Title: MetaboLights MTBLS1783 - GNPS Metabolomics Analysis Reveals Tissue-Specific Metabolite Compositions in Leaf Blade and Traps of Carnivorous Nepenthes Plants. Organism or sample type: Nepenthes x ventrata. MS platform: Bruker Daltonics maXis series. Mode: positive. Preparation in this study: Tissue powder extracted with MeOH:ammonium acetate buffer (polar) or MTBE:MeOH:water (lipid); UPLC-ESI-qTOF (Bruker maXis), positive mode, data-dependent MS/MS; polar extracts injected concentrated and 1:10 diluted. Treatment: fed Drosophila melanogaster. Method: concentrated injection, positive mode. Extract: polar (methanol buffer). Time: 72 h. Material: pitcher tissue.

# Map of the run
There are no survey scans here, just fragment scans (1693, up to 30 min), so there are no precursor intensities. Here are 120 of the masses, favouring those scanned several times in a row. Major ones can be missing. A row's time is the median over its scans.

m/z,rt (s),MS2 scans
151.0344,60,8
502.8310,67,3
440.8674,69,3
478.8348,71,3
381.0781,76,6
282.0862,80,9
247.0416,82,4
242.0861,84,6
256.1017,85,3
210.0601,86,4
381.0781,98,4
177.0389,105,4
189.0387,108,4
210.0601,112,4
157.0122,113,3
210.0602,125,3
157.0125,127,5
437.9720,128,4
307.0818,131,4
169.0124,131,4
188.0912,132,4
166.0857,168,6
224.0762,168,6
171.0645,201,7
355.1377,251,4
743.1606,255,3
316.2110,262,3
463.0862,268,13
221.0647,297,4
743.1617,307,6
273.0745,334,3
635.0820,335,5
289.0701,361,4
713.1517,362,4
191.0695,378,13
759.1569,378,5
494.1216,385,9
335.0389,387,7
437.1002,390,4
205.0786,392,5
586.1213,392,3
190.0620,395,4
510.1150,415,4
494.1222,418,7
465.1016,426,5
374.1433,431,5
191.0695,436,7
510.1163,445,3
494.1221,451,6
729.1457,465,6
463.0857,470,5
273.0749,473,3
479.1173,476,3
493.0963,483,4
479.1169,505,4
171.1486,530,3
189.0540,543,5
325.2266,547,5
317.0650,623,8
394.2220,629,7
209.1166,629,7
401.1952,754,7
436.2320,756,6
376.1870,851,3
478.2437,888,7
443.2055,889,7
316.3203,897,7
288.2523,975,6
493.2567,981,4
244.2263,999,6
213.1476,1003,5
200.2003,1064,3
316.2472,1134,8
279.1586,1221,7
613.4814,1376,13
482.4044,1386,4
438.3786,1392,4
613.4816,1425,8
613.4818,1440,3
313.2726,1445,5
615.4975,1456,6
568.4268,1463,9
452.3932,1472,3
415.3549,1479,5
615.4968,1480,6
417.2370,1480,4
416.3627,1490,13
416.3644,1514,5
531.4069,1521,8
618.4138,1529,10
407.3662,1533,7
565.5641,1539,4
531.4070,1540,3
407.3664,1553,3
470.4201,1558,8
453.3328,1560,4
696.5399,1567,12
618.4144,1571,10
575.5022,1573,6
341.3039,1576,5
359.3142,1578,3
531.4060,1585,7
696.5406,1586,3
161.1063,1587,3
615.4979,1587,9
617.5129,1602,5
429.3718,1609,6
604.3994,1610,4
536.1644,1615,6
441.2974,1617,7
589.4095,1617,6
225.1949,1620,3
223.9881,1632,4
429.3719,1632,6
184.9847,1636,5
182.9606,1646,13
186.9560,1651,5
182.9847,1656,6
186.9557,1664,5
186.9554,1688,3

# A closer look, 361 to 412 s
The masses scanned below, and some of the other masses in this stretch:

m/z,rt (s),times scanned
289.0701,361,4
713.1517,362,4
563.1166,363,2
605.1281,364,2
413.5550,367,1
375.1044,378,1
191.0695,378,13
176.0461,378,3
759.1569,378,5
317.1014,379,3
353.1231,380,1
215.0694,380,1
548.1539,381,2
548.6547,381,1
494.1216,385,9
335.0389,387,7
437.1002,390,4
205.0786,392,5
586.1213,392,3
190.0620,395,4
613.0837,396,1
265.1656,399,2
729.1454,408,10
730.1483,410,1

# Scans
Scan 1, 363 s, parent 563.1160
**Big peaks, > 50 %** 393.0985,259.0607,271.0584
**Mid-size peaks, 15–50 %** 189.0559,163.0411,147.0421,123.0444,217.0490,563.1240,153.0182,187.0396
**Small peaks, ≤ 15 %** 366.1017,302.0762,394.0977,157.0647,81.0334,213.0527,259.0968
Small ions: 123.0444 C7H7O2+, 81.0334 C5H5O+.

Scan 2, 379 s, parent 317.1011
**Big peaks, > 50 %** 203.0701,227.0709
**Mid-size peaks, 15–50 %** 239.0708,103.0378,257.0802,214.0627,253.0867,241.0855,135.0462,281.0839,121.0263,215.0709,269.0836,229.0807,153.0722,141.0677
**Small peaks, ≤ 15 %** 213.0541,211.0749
The ion is C17H17O6+. A better scan would help confirm this.

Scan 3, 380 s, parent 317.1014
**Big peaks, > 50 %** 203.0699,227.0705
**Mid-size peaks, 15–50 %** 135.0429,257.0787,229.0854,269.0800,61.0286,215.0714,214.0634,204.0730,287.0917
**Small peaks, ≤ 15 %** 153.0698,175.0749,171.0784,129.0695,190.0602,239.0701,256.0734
C17H17O6+; most likely C17H16O6 as [M+H]+. No structure assigned. Confidence 0.91.
Peak assignments:
287.0917: C16H15O5+ (loss of CH2O)
269.0800: C16H13O4+ (loss of CH4O2)
256.0734: C15H12O4+•
239.0701: C15H11O3+ (loss of C2H6O3)
229.0854: C14H13O3+ (loss of C3H4O3)
227.0705: C14H11O3+ (loss of C3H6O3)
203.0699: C12H11O3+
175.0749: C11H11O2+
153.0698: C12H9+
135.0429: C8H7O2+
129.0695: C10H9+
61.0286: C2H5O2+

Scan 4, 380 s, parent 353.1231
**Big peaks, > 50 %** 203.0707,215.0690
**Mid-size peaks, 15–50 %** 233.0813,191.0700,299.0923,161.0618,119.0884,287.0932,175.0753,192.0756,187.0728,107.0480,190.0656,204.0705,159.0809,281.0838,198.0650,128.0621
Ion formula probably C17H21O8+. A better scan would help confirm this. Confidence 0.84.
Peak assignments:
233.0813: C13H13O4+
215.0690: C13H11O3+
203.0707: C12H11O3+
191.0700: C11H11O3+
175.0753: C11H11O2+
159.0809: C11H11O+
128.0621: C10H8+•
107.0480: C7H7O+

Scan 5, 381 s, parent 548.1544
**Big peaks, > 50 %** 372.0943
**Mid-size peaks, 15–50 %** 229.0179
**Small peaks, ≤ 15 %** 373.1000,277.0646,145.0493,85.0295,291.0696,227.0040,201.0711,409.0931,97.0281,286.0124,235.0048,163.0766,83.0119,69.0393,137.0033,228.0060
Small ions: 97.0281 C5H5O2+, 83.0119 C4H3O2+.

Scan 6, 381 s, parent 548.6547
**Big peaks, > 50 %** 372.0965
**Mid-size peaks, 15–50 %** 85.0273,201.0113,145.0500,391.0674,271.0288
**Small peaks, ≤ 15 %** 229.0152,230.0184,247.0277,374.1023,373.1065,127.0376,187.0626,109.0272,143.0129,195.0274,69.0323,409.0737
Not annotated.

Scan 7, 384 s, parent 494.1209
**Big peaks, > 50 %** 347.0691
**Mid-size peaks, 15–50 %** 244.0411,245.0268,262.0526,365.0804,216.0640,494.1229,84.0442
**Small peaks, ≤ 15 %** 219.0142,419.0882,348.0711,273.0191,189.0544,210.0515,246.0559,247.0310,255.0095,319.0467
[M+H]+ of C21H23N3O9S; a weak lead is CC1=C(SCC(NC(=O)CCC(N)C(=O)O)C(=O)NCC(=O)O)C(=O)c2c(O)cccc2C1=O or something close to it. Confidence 0.50.
Peak assignments:
494.1229: precursor
419.0882: C19H19N2O7S+ (loss of C2H5NO2)
365.0804: C16H17N2O6S+
347.0691: C16H15N2O5S+
319.0467: C12H15O8S+
273.0191: C12H7N3O3S+•
262.0526: C13H12NO3S+
246.0559: C4H12N3O9+
245.0268: C13H9O3S+
189.0544: C11H9O3+
84.0442: C4H6NO+

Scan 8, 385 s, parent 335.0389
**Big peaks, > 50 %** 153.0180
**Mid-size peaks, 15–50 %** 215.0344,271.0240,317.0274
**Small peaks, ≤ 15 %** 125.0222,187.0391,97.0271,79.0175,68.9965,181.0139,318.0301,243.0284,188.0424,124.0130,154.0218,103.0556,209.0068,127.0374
C15H11O9+; most likely C15H10O9 as [M+H]+. No structure assigned. Confidence 0.97.
Peak assignments:
317.0274: C15H9O8+ (loss of H2O)
243.0284: C13H7O5+ (loss of C2H4O4)
187.0391: C11H7O3+
153.0180: C7H5O4+
125.0222: C6H5O3+
79.0175: C5H3O+
68.9965: C3HO2+

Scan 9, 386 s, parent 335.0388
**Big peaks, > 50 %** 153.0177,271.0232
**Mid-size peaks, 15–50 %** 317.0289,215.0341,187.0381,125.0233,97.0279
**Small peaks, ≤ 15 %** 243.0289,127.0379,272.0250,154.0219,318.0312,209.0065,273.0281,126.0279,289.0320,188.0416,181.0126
C15H11O9+; most likely C15H10O9 as [M+H]+. No structure assigned. Confidence 0.98.
Peak assignments:
317.0289: C15H9O8+ (loss of H2O)
243.0289: C13H7O5+ (loss of C2H4O4)
215.0341: C12H7O4+
187.0381: C11H7O3+
153.0177: C7H5O4+
125.0233: C6H5O3+
97.0279: C5H5O2+

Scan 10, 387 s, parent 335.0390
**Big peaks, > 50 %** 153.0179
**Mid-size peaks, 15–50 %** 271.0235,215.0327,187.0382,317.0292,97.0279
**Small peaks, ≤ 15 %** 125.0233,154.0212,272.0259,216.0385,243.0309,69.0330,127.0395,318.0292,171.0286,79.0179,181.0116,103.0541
C15H11O9+; most likely C15H10O9 as [M+H]+. No structure assigned. Confidence 0.99.
Peak assignments:
317.0292: C15H9O8+ (loss of H2O)
215.0327: C12H7O4+
187.0382: C11H7O3+
171.0286: C7H7O5+
153.0179: C7H5O4+
125.0233: C6H5O3+
103.0541: C8H7+
97.0279: C5H5O2+
79.0179: C5H3O+
69.0330: C4H5O+

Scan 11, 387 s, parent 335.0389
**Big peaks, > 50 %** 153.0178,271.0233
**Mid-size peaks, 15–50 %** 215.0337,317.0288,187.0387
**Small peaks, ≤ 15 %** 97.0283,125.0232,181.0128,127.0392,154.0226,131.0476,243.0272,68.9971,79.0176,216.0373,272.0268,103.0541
C15H11O9+; most likely C15H10O9 as [M+H]+. No structure assigned. Confidence 0.99.
Peak assignments:
317.0288: C15H9O8+ (loss of H2O)
243.0272: C13H7O5+ (loss of C2H4O4)
215.0337: C12H7O4+
187.0387: C11H7O3+
181.0128: C8H5O5+
153.0178: C7H5O4+
125.0232: C6H5O3+
97.0283: C5H5O2+
79.0176: C5H3O+
68.9971: C3HO2+

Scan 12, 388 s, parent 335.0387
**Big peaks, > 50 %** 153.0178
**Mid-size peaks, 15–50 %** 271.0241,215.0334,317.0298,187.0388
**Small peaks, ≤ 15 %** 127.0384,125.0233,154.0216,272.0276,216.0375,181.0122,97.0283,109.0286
The ion is C15H11O9+. Confidence 1.00.
Peak assignments:
317.0298: C15H9O8+ (loss of H2O)
215.0334: C12H7O4+
187.0388: C11H7O3+
181.0122: C8H5O5+
153.0178: C7H5O4+
125.0233: C6H5O3+

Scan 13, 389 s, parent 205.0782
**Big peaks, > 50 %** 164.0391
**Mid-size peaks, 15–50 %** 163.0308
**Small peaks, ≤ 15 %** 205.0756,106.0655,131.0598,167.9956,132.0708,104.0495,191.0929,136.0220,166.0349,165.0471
C11H13N2S+; most likely C11H12N2S as [M+H]+. No structure assigned. Confidence 0.98.
Structure candidates for C11H12N2S [M+H]+, most likely first:
6-methyl-2-prop-2-enylsulfanyl-1H-benzimidazole, C=CCSc1nc2ccc(C)cc2[nH]1 (0.38)
4-methyl-2-prop-2-enylsulfanyl-1H-benzimidazole, C=CCSc1nc2c(C)cccc2[nH]1 (0.04)
something else (0.58)
Peak assignments:
164.0391: C8H8N2S+•
136.0220: C7H6NS+ (loss of C4H7N)
131.0598: C8H7N2+ (loss of C3H6S)
106.0655: C7H8N+ (loss of C4H5NS)
104.0495: C7H6N+

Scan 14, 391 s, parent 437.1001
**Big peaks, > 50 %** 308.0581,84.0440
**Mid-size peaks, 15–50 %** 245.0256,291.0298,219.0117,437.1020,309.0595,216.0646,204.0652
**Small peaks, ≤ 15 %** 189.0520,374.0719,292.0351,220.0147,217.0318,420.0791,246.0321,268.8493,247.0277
C19H21N2O8S+; most likely C19H20N2O8S as [M+H]+. No structure assigned. Confidence 0.76. Class: Carboxylic acids and derivatives.
Structure candidates for C19H20N2O8S [M+H]+, most likely first:
CC1=C(SCC(NC(=O)CCC(N)C(=O)O)C(=O)O)C(=O)c2c(O)cccc2C1=O (in silico) (0.13)
something else (0.87)
Peak assignments:
437.1020: precursor
374.0719: C17H14N2O8+•
308.0581: C14H14NO5S+
245.0256: C13H9O3S+
217.0318: C12H9O2S+
216.0646: C12H10NO3+
204.0652: C11H10NO3+
84.0440: C4H6NO+

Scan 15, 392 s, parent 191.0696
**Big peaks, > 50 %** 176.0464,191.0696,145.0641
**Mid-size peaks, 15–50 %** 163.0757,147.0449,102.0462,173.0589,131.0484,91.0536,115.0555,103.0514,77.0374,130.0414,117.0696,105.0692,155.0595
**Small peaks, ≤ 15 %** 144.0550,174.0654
The ion is C11H11O3+. Confidence 1.00.
Peak assignments:
191.0696: precursor
176.0464: C10H8O3+•
173.0589: C11H9O2+ (loss of H2O)
163.0757: C10H11O2+ (loss of CO)
145.0641: C10H9O+ (loss of CH2O2)
131.0484: C9H7O+ (loss of C2H4O2)
130.0414: C9H6O+•
117.0696: C9H9+ (loss of C2H2O3)
105.0692: C8H9+ (loss of C3H2O3)
102.0462: C8H6+•
91.0536: C7H7+

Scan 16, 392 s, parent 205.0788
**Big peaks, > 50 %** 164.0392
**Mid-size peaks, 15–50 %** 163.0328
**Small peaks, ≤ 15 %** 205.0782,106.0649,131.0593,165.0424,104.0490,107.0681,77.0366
C11H13N2S+; most likely C11H12N2S as [M+H]+. No structure assigned. Confidence 0.98.
Structure candidates for C11H12N2S [M+H]+, most likely first:
6-methyl-2-prop-2-enylsulfanyl-1H-benzimidazole, C=CCSc1nc2ccc(C)cc2[nH]1 (0.38)
4-methyl-2-prop-2-enylsulfanyl-1H-benzimidazole, C=CCSc1nc2c(C)cccc2[nH]1 (0.04)
something else (0.58)
Peak assignments:
205.0782: precursor
164.0392: C8H8N2S+•
163.0328: C8H7N2S+ (loss of C3H6)
131.0593: C8H7N2+ (loss of C3H6S)
106.0649: C7H8N+ (loss of C4H5NS)
104.0490: C7H6N+

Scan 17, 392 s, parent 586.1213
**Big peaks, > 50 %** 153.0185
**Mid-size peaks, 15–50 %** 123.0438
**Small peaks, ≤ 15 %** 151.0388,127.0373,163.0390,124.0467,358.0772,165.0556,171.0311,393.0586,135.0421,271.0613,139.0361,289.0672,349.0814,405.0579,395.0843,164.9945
Ion formula probably C24H28NO14S+. Confidence 0.57.
Peak assignments:
405.0579: C22H13O8+
393.0586: C21H13O8+
358.0772: C14H16NO10+
289.0672: C19H13OS+
163.0390: C9H7O3+
153.0185: C7H5O4+
151.0388: C8H7O3+
123.0438: C7H7O2+

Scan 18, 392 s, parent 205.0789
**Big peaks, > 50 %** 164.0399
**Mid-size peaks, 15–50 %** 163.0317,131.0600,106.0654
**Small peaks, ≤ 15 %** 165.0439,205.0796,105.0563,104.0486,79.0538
C11H13N2S+; most likely C11H12N2S as [M+H]+. No structure assigned. Confidence 0.98.
Structure candidates for C11H12N2S [M+H]+, most likely first:
6-methyl-2-prop-2-enylsulfanyl-1H-benzimidazole, C=CCSc1nc2ccc(C)cc2[nH]1 (0.38)
4-methyl-2-prop-2-enylsulfanyl-1H-benzimidazole, C=CCSc1nc2c(C)cccc2[nH]1 (0.04)
something else (0.58)
Peak assignments:
205.0796: precursor
164.0399: C8H8N2S+•
163.0317: C8H7N2S+ (loss of C3H6)
131.0600: C8H7N2+ (loss of C3H6S)
106.0654: C7H8N+ (loss of C4H5NS)
104.0486: C7H6N+

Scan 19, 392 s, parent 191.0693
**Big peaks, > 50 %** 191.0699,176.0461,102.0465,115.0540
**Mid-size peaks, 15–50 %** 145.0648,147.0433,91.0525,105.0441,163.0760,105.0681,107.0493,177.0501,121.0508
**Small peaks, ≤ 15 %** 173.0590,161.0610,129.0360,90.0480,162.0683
C11H11O3+; most likely C11H10O3 as [M+H]+. No structure assigned. Confidence 0.87. Class: Naphthalenes.
Peak assignments:
191.0699: precursor
176.0461: C10H8O3+•
173.0590: C11H9O2+ (loss of H2O)
147.0433: C9H7O2+ (loss of C2H4O)
145.0648: C10H9O+ (loss of CH2O2)
115.0540: C9H7+ (loss of C2H4O3)
107.0493: C7H7O+ (loss of C4H4O2)
102.0465: C8H6+•

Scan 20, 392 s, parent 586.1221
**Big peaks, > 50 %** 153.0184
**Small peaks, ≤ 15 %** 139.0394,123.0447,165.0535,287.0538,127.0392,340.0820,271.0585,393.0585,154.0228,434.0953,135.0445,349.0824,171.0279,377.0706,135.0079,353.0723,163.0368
Ion formula probably C24H28NO14S+. A better scan would help confirm this. Confidence 0.71.
Peak assignments:
393.0585: C21H13O8+
377.0706: C14H17O12+
340.0820: C18H14NO6+
287.0538: C15H11O6+
271.0585: C15H11O5+
171.0279: C7H7O5+
165.0535: C9H9O3+
153.0184: C7H5O4+
139.0394: C7H7O3+
135.0445: C8H7O2+
127.0392: C6H7O3+
123.0447: C7H7O2+

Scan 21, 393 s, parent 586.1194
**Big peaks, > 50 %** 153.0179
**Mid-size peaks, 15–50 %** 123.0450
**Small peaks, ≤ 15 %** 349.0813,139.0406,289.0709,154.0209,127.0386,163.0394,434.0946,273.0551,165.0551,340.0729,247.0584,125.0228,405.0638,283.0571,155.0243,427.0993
Ion formula probably C24H28NO14S+. A better scan would help confirm this. Confidence 0.72.
Peak assignments:
427.0993: C22H19O9+
349.0813: C13H19NO8S+•
289.0709: C15H13O6+
283.0571: C20H11S+
247.0584: C13H11O5+
165.0551: C9H9O3+
163.0394: C9H7O3+
153.0179: C7H5O4+
127.0386: C6H7O3+
125.0228: C6H5O3+

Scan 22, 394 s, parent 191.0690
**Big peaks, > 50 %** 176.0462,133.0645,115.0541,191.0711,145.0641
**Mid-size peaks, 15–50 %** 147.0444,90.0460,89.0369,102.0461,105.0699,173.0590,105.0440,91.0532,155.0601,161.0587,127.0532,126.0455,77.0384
The ion is C11H11O3+. Confidence 1.00.
Peak assignments:
191.0711: precursor
176.0462: C10H8O3+•
173.0590: C11H9O2+ (loss of H2O)
161.0587: C10H9O2+ (loss of CH2O)
147.0444: C9H7O2+ (loss of C2H4O)
145.0641: C10H9O+ (loss of CH2O2)
133.0645: C9H9O+ (loss of C2H2O2)
127.0532: C10H7+ (loss of CH2O2 + H2O)
126.0455: C10H6+•
115.0541: C9H7+ (loss of C2H4O3)
105.0699: C8H9+ (loss of C3H2O3)
102.0461: C8H6+•
91.0532: C7H7+
90.0460: C7H6+•
77.0384: C6H5+

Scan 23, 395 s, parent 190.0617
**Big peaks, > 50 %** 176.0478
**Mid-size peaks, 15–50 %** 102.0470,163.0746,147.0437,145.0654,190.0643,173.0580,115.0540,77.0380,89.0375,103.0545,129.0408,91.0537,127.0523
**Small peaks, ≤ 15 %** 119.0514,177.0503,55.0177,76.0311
Small ions: 115.0540 C9H7+, 91.0537 C7H7+, 77.0380 C6H5+, 55.0177 C3H3O+.

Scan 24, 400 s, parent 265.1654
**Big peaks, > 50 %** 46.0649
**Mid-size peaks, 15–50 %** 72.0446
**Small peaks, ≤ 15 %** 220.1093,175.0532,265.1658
Tentatively 3,3'-(4-Methylbenzene-1,3-diyl)bis(1,1-dimethylurea), Cc1ccc(NC(=O)N(C)C)cc1NC(=O)N(C)C (C13H20N4O2, [M+H]+). Confidence 0.60.
Structure candidates for C13H20N4O2 [M+H]+, most likely first:
3,3'-(4-Methylbenzene-1,3-diyl)bis(1,1-dimethylurea), Cc1ccc(NC(=O)N(C)C)cc1NC(=O)N(C)C (0.60)
Cc1c(NC(=O)N(C)C)cccc1NC(=O)N(C)C (0.19)
something else (0.21)
Peak assignments:
265.1658: precursor
72.0446: C3H6NO+
46.0649: C2H8N+

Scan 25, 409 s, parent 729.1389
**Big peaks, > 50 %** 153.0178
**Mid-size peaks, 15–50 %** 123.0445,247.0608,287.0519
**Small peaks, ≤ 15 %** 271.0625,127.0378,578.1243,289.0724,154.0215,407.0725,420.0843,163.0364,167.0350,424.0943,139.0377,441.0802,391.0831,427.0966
C37H29O16+; most likely C37H28O16 as [M+H]+. No structure assigned. Confidence 0.76.
Peak assignments:
441.0802: C22H17O10+
427.0966: C29H15O4+
153.0178: C7H5O4+
139.0377: C7H7O3+
127.0378: C6H7O3+
123.0445: C7H7O2+

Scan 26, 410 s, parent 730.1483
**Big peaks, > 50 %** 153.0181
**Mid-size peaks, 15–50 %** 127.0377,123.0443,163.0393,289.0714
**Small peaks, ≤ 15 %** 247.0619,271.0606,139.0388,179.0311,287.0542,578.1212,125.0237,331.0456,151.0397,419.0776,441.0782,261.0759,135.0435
Ion formula probably C37H29O16+. What was isolated is the M+1 isotope of that ion. Confidence 0.73.

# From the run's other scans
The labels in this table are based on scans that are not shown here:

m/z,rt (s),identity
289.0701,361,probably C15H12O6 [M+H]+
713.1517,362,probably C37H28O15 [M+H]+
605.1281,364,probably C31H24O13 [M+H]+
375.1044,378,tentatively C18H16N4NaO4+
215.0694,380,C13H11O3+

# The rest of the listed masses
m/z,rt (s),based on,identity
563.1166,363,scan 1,not assigned
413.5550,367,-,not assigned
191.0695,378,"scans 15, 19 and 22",probably C11H10O3 [M+H]+
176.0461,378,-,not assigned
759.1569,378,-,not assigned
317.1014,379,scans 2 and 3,probably C17H16O6 [M+H]+
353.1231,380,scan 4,tentatively C17H21O8+
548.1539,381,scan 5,not assigned
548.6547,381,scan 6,not assigned
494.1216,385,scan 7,"tentatively CC1=C(SCC(NC(=O)CCC(N)C(=O)O)C(=O)NCC(=O)O)C(=O)c2c(O)cccc2C1=O or an isomer, C21H23N3O9S [M+H]+"
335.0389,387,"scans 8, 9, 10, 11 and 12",probably C15H10O9 [M+H]+
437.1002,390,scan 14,probably C19H20N2O8S [M+H]+
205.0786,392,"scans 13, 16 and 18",probably C11H12N2S [M+H]+
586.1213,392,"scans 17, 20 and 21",tentatively C24H28NO14S+
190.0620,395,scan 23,not assigned
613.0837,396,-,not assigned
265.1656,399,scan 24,"tentatively 3,3'-(4-Methylbenzene-1,3-diyl)bis(1,1-dimethylurea), C13H20N4O2 [M+H]+"
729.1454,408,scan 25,probably C37H28O16 [M+H]+
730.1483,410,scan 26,perhaps an isotope peak of C37H29O16+